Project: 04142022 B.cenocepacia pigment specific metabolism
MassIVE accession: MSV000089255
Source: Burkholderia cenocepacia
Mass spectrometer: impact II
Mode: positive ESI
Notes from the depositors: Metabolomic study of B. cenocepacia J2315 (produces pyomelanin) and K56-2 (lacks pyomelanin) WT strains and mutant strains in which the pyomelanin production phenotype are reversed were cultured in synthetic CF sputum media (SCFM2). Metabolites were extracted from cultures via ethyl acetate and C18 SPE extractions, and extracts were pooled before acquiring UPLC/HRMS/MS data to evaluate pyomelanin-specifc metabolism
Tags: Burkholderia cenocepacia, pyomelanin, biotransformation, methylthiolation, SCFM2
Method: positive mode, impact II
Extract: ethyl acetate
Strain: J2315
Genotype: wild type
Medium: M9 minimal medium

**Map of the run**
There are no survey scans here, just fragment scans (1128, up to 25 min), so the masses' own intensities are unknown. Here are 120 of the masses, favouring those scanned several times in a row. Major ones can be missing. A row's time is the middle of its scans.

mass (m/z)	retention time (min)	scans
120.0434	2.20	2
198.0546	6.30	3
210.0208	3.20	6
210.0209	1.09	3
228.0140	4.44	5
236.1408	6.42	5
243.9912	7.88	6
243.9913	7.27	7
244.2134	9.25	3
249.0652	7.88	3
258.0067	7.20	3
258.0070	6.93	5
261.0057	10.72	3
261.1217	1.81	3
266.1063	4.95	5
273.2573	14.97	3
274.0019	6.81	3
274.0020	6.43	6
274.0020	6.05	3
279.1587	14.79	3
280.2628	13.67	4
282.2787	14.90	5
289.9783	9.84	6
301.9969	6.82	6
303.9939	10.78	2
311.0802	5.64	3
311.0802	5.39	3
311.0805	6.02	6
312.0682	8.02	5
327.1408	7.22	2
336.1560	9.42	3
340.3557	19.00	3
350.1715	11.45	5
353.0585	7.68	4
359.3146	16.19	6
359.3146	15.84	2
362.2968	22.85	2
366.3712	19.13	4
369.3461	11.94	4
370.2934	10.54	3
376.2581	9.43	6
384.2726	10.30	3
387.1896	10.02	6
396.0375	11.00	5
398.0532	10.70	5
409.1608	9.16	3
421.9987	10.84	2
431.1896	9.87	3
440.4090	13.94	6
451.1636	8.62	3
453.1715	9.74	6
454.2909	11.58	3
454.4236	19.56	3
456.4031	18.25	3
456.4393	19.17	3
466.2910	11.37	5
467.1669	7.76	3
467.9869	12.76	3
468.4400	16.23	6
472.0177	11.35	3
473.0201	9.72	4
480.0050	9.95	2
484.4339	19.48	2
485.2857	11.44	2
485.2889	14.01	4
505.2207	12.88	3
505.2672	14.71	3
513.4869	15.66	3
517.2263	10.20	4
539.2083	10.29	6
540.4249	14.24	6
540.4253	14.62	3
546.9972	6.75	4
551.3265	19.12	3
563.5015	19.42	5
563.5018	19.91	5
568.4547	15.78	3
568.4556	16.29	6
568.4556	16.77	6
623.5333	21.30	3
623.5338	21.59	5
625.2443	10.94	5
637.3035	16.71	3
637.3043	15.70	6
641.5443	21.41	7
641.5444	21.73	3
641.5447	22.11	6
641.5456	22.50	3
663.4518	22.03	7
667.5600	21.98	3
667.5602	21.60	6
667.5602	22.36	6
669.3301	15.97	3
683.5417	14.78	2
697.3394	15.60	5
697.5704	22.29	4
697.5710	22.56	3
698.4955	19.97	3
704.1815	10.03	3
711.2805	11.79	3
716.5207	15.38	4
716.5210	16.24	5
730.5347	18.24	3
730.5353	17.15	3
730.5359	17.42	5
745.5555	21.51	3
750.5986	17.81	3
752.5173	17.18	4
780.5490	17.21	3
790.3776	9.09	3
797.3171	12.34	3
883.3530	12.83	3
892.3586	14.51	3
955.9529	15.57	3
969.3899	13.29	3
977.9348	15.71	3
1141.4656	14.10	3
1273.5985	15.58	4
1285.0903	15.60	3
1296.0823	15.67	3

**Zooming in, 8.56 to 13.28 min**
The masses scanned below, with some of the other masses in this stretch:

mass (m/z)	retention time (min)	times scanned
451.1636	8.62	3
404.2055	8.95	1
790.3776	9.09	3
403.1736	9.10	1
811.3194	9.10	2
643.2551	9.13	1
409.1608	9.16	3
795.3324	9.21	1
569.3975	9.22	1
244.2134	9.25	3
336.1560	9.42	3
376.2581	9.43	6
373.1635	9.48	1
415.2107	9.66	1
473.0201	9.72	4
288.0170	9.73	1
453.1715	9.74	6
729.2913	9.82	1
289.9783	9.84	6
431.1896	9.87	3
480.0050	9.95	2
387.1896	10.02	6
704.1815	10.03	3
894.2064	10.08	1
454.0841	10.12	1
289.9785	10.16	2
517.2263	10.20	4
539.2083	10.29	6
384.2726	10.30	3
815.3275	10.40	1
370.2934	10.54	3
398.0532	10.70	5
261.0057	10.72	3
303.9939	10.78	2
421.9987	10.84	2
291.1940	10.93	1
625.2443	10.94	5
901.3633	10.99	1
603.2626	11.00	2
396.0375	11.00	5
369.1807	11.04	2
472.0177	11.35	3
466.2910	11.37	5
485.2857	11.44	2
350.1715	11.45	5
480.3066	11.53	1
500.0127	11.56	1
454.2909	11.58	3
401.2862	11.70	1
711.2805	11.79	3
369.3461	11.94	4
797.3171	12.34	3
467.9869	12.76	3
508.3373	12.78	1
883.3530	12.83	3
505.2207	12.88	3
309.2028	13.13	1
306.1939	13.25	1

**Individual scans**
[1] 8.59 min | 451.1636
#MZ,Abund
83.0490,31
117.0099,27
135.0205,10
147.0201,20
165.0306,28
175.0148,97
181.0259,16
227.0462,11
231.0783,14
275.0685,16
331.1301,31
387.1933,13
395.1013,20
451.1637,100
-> Ion formula probably C19H33O8P2+.
Fragment ions: 83.0490 C5H7O+; 135.0205 C4H8O3P+; 147.0201 C5H8O3P+; 165.0306 C5H10O4P+; 175.0148 C6H8O4P+; 181.0259 C5H10O5P+; 227.0462 C10H12O4P+; 395.1013 C15H25O8P2+ loss of C4H8; 451.1637 C19H33O8P2+ precursor

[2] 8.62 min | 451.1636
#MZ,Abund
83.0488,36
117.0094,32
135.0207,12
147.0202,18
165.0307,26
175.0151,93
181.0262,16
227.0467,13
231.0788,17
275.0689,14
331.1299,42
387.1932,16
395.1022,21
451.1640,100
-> Ion formula probably C19H33O8P2+.
Fragment ions: 83.0488 C5H7O+; 135.0207 C4H8O3P+; 147.0202 C5H8O3P+; 165.0307 C5H10O4P+; 175.0151 C6H8O4P+; 181.0262 C5H10O5P+; 227.0467 C10H12O4P+; 395.1022 C15H25O8P2+ loss of C4H8; 451.1640 C19H33O8P2+ precursor

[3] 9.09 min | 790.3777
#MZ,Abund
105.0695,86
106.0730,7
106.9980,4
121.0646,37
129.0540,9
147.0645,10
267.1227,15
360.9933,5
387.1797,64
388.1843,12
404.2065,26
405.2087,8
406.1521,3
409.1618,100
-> Ion formula probably C44H56NO12+. This ion alone may not settle the call.
Fragment ions: 105.0695 C8H9+; 106.9980 C2H3O5+; 121.0646 C8H9O+; 129.0540 C6H9O3+; 147.0645 C6H11O4+; 267.1227 C14H19O5+; 387.1797 C22H27O6+; 404.2065 C22H30NO6+; 409.1618 C24H25O6+

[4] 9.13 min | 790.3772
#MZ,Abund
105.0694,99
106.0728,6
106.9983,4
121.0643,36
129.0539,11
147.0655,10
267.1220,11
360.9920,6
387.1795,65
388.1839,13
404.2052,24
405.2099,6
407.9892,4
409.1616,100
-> Ion formula probably C44H56NO12+. This ion alone may not settle the call.
Fragment ions: 105.0694 C8H9+; 121.0643 C8H9O+; 129.0539 C6H9O3+; 147.0655 C6H11O4+; 267.1220 C14H19O5+; 387.1795 C22H27O6+; 404.2052 C22H30NO6+; 409.1616 C24H25O6+

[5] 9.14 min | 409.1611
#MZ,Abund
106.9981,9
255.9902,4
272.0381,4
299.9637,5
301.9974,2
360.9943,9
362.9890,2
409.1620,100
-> The ion is C22H26NaO6+. This ion alone may not settle the call.

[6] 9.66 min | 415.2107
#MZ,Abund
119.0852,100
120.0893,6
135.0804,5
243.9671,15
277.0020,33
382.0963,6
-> Ion formula probably C24H31O6+.
Fragment ions: 119.0852 C9H11+; 135.0804 C9H11O+
Ranked candidates for C24H30O6 [M+H]+: Austinoneol, C=C1C2(C)CC3=C(C)C4(C=CC(=O)OC4(C)C)CCC3(C)C1(C(=O)OC)C(=O)C2O (0.17); CCc1ccc(C2OC3COC(c4ccc(CC)cc4)OC3C(C(O)CO)O2)cc1 (0.04); not listed (0.79)

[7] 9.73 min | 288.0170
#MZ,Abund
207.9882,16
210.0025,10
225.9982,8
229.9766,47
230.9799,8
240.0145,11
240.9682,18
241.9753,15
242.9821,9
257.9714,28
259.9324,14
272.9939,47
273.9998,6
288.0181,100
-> Likely metal adduct ion.

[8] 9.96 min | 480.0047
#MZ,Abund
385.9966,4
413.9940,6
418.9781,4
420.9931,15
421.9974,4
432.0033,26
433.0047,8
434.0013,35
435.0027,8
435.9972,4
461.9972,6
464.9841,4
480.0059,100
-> Likely metal adduct ion.

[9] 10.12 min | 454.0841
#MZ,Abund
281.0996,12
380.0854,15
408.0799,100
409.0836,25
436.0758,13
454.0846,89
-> Neutral losses: H2O to 436.0758, CH2O2 to 408.0799, C2H2O3 to 380.0854. No confident formula. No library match.

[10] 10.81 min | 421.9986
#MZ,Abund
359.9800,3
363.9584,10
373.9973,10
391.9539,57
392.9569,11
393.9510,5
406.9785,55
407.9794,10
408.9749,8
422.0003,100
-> Likely inorganic or metal-containing ion.

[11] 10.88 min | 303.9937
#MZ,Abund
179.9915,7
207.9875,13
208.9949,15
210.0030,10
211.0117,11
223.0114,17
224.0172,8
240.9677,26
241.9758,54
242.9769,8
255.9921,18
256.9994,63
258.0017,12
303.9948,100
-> Neutral losses: CH4S to 255.9921. Ranked ion formulas (unconfirmed): C10H10NO6S2+ 0.86. Top candidate: [M+H]+ of C10H9NO6S2. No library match.

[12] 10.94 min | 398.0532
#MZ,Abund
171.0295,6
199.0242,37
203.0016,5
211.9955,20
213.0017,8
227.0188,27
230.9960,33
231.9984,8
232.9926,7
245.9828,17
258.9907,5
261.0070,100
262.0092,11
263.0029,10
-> Ranked ion formulas (unconfirmed): C16H16NO9S+ 0.78. Under C16H16NO9S+: assigned product ions: 261.0070 C9H9O7S+, 258.9907 C9H7O7S+, 232.9926 C7H5O9+, 230.9960 C8H7O6S+, 227.0188 C9H7O7+, 203.0016 C7H7O5S+, 199.0242 C8H7O6+, 171.0295 C7H7O5+. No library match.

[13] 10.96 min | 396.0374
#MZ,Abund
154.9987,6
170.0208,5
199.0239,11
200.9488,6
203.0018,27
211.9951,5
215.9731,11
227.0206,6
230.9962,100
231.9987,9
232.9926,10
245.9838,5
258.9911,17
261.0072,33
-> Neutral losses: C6H12O6 to 215.9731. Ranked ion formulas (unconfirmed): C16H14NO9S+ 0.60; C11H19NNaO9S2+ 0.40. Under C16H14NO9S+: fragments: 261.0072 C9H9O7S+, 258.9911 C9H7O7S+, 232.9926 C7H5O9+, 230.9962 C8H7O6S+, 203.0018 C7H7O5S+, 199.0239 C8H7O6+. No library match.

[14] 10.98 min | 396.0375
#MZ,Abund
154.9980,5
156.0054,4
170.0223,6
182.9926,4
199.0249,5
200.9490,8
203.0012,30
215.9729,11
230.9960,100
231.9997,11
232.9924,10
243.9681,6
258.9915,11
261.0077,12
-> Neutral losses: C6H12O6 to 215.9729. Ranked ion formulas (unconfirmed): C16H14NO9S+ 0.73. Under C16H14NO9S+: assigned product ions: 258.9915 C9H7O7S+, 232.9924 C7H5O9+, 230.9960 C8H7O6S+, 203.0012 C7H7O5S+. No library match.

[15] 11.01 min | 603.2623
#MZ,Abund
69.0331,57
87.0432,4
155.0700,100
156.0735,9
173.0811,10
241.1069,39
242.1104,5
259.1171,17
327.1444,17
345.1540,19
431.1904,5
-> C28H43O14+; most likely C28H42O14 as [M+H]+. No structure assigned.
Fragment ions: 69.0331 C4H5O+; 87.0432 C4H7O2+; 155.0700 C8H11O3+; 173.0811 C8H13O4+; 241.1069 C12H17O5+; 259.1171 C12H19O6+; 327.1444 C16H23O7+; 345.1540 C16H25O8+; 431.1904 C20H31O10+
Ranked candidates: CC1CC(=O)OC(C)CC(=O)OC(C)CC(=O)OC(C)CC(=O)OC(C)CC(=O)OC(C)CC(=O)OC(C)CC(=O)O1 as [M+H]+ (0.49); CC(O)CC(=O)OC(C)CC(=O)OC(C)CC(=O)OC(C)CC(=O)OC(C)CC(=O)OC(C)CC(=O)OC(C)CC(=O)O as [M+H-H2O]+ (0.12); not listed (0.39)

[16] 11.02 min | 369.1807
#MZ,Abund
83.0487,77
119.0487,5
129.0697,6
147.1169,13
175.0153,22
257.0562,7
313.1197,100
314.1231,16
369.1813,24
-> Ion formula probably C19H30O5P+.
Fragment ions: 83.0487 C5H7O+; 119.0487 C8H7O+; 129.0697 C10H9+; 147.1169 C11H15+; 175.0153 C6H8O4P+; 257.0562 C11H14O5P+; 313.1197 C15H22O5P+ loss of C4H8; 369.1813 C19H30O5P+ precursor
Ranked candidates for C19H29O5P [M+H]+: CC(C)(C)c1ccc(OP2(=O)OCC3(COC3)CO2)c(C(C)(C)C)c1 (in silico) (0.14); not listed (0.86)

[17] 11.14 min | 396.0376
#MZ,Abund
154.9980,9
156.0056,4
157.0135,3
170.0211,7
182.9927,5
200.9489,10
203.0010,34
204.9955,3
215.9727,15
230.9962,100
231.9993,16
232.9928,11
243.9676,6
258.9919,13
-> Ranked ion formulas (unconfirmed): C16H14NO9S+ 0.80. Under C16H14NO9S+: assigned product ions: 258.9919 C9H7O7S+, 232.9928 C7H5O9+, 230.9962 C8H7O6S+, 203.0010 C7H7O5S+. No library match.

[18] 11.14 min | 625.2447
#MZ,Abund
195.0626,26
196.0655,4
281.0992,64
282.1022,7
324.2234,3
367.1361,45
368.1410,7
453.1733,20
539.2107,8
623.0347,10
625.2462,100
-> Comes out with scan 15, and the two masses fit one molecule, C28H42O14, as [M+H]+ there and [M+Na]+ here. Tentatively CC1CC(=O)OC(C)CC(=O)OC(C)CC(=O)OC(C)CC(=O)OC(C)CC(=O)OC(C)CC(=O)OC(C)CC(=O)O1 (C28H42O14, [M+Na]+). Likely class: Carboxylic acids and derivatives.
Fragment ions: 195.0626 C8H12NaO4+; 281.0992 C12H18NaO6+; 625.2462 C28H42NaO14+ precursor
Ranked candidates for C28H42O14 [M+Na]+: CC1CC(=O)OC(C)CC(=O)OC(C)CC(=O)OC(C)CC(=O)OC(C)CC(=O)OC(C)CC(=O)OC(C)CC(=O)O1 (0.59); CCC1OC(=O)C(CC)OC(=O)C(CC)OC(=O)C(CC)OC(=O)C(CC)OC(=O)C(CC)OC(=O)C(CC)OC1=O (0.06); not listed (0.35)

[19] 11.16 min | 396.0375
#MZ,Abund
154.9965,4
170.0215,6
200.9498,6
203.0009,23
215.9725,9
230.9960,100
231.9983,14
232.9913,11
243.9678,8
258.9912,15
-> Ranked ion formulas (unconfirmed): C16H14NO9S+ 0.78. Under C16H14NO9S+: assigned ions: 258.9912 C9H7O7S+, 230.9960 C8H7O6S+, 203.0009 C7H7O5S+. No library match.

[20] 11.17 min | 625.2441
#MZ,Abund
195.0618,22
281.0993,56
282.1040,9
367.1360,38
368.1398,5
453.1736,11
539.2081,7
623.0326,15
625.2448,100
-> Appears at about the same time as scan 15, and the two masses fit one molecule, C28H42O14, as [M+H]+ there and [M+Na]+ here. Tentatively CC1CC(=O)OC(C)CC(=O)OC(C)CC(=O)OC(C)CC(=O)OC(C)CC(=O)OC(C)CC(=O)OC(C)CC(=O)O1 (C28H42O14, [M+Na]+). Likely class: Carboxylic acids and derivatives.
Fragment ions: 195.0618 C8H12NaO4+; 281.0993 C12H18NaO6+; 625.2448 C28H42NaO14+ precursor
Ranked candidates for C28H42O14 [M+Na]+: CC1CC(=O)OC(C)CC(=O)OC(C)CC(=O)OC(C)CC(=O)OC(C)CC(=O)OC(C)CC(=O)OC(C)CC(=O)O1 (0.59); CCC1OC(=O)C(CC)OC(=O)C(CC)OC(=O)C(CC)OC(=O)C(CC)OC(=O)C(CC)OC(=O)C(CC)OC1=O (0.06); not listed (0.35)

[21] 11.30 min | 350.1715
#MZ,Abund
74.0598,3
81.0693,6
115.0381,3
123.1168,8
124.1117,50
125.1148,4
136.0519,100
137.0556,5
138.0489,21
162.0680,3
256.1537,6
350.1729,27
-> Small ions: 124.1117 C8H14N+, 123.1168 C9H15+, 81.0693 C6H9+. No confident formula. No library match.

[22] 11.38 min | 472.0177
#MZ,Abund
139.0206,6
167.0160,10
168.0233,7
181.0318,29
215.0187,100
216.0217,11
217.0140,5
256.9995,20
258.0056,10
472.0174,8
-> No confident formula. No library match.

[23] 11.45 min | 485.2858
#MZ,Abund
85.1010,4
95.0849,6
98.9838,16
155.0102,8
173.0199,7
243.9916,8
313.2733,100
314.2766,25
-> Probably LPG 16:0, C22H45O9P, as [M+H]+.
Fragment ions: 95.0849 C7H11+; 98.9838 H4O4P+; 155.0102 C3H8O5P+; 173.0199 C3H10O6P+; 313.2733 C19H37O3+

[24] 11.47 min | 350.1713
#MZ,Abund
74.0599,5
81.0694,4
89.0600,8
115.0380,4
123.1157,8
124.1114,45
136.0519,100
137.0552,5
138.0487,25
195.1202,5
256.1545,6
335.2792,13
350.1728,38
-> Small ions: 124.1114 C8H14N+, 89.0600 C4H9O2+. No confident formula. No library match.

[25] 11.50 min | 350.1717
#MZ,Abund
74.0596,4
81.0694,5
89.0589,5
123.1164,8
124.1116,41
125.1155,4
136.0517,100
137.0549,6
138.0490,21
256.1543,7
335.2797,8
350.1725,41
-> Small ions: 124.1116 C8H14N+, 123.1164 C9H15+, 89.0589 C4H9O2+. No confident formula. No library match.

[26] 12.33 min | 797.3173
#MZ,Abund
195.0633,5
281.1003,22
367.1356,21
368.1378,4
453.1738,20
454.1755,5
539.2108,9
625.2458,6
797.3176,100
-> C36H54NaO18+; most likely C36H54O18 as [M+Na]+. No structure assigned. Likely class: Carboxylic acids and derivatives.
Fragment ions: 195.0633 C8H12NaO4+; 797.3176 C36H54NaO18+ precursor
Ranked candidates for C36H54O18 [M+Na]+: CC1CC(=O)OC(C)CC(=O)OC(C)CC(=O)OC(C)CC(=O)OC(C)CC(=O)OC(C)CC(=O)OC(C)CC(=O)OC(C)CC(=O)OC(C)CC(=O)O1 (in silico) (0.18); not listed (0.82)

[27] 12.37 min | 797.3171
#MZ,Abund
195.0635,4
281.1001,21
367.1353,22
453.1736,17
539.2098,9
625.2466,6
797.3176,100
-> C36H54NaO18+; most likely C36H54O18 as [M+Na]+. No structure assigned. Likely class: Carboxylic acids and derivatives.
Fragment ions: 367.1353 C16H24NaO8+; 797.3176 C36H54NaO18+ precursor
Ranked candidates for C36H54O18 [M+Na]+: CC1CC(=O)OC(C)CC(=O)OC(C)CC(=O)OC(C)CC(=O)OC(C)CC(=O)OC(C)CC(=O)OC(C)CC(=O)OC(C)CC(=O)OC(C)CC(=O)O1 (in silico) (0.18); not listed (0.82)

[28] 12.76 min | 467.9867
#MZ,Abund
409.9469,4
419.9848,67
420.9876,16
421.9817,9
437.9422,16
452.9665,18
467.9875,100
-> Likely inorganic or metal-containing ion.

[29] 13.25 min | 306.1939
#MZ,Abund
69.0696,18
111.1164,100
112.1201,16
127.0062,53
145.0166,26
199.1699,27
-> Small ions: 111.1164 C8H15+, 69.0696 C5H9+. No confident formula. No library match.

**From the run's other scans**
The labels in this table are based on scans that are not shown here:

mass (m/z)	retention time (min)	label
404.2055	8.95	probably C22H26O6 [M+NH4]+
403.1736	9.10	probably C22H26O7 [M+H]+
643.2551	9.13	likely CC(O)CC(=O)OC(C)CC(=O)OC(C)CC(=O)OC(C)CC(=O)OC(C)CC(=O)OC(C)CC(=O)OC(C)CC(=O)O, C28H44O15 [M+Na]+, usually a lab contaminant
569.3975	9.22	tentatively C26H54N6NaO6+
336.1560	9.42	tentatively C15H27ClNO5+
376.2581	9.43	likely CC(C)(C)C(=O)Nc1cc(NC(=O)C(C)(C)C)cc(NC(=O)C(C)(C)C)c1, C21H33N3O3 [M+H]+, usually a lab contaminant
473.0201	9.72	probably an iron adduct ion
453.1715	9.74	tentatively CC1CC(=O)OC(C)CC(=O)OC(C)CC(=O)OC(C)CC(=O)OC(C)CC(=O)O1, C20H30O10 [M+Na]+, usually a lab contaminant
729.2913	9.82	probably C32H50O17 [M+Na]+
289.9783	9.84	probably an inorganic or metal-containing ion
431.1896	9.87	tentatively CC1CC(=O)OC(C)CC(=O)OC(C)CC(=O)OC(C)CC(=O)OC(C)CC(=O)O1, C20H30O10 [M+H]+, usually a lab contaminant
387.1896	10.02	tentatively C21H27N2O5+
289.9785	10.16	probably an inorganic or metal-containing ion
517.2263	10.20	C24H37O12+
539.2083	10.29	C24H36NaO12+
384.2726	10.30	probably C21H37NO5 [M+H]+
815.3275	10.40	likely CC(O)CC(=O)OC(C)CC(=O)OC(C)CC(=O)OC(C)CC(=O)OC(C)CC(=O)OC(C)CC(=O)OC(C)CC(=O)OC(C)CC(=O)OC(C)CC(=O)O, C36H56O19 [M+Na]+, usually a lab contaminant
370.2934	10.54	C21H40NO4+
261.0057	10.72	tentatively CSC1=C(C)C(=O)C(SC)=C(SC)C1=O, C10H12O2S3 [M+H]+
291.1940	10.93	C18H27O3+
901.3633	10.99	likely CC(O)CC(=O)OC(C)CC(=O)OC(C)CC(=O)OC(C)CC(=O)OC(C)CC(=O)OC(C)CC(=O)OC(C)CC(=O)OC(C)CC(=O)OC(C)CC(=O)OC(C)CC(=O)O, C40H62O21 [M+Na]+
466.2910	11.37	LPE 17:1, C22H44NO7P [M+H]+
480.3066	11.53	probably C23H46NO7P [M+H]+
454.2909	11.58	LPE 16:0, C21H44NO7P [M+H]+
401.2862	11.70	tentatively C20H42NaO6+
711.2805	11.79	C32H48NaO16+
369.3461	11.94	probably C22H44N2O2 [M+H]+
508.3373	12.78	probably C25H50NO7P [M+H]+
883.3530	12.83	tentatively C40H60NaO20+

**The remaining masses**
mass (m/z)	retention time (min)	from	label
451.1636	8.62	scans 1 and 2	tentatively C19H33O8P2+
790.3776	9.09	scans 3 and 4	tentatively C44H56NO12+
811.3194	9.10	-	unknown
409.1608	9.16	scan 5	probably C22H26NaO6+
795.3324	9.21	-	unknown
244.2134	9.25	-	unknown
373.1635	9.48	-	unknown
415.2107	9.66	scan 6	tentatively C24H31O6+
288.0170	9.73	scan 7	probably a metal adduct ion
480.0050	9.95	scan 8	probably a metal adduct ion
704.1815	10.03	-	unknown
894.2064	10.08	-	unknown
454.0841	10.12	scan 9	unknown
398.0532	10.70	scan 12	unknown
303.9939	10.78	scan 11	unknown
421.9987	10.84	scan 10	probably an inorganic or metal-containing ion
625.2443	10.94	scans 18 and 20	tentatively CC1CC(=O)OC(C)CC(=O)OC(C)CC(=O)OC(C)CC(=O)OC(C)CC(=O)OC(C)CC(=O)OC(C)CC(=O)O1, C28H42O14 [M+Na]+, usually a lab contaminant
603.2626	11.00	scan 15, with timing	probably [M+H]+ of the molecule that gives 625.2443 (C28H42O14), usually a lab contaminant
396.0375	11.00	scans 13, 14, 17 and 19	unknown
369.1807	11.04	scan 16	tentatively C19H30O5P+
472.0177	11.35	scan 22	unknown
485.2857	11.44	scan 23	likely LPG 16:0, C22H45O9P [M+H]+
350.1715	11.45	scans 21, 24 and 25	unknown
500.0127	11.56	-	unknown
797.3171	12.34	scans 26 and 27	probably C36H54O18 [M+Na]+
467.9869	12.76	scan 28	probably an inorganic or metal-containing ion
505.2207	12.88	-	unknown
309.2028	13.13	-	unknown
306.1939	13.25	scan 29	unknown

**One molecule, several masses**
- At 10.94 min, 2 masses probably come from one molecule, tentatively CC1CC(=O)OC(C)CC(=O)OC(C)CC(=O)OC(C)CC(=O)OC(C)CC(=O)OC(C)CC(=O)OC(C)CC(=O)O1 (C28H42O14), usually a lab contaminant: 625.2443 [M+Na]+ and 603.2626 [M+H]+.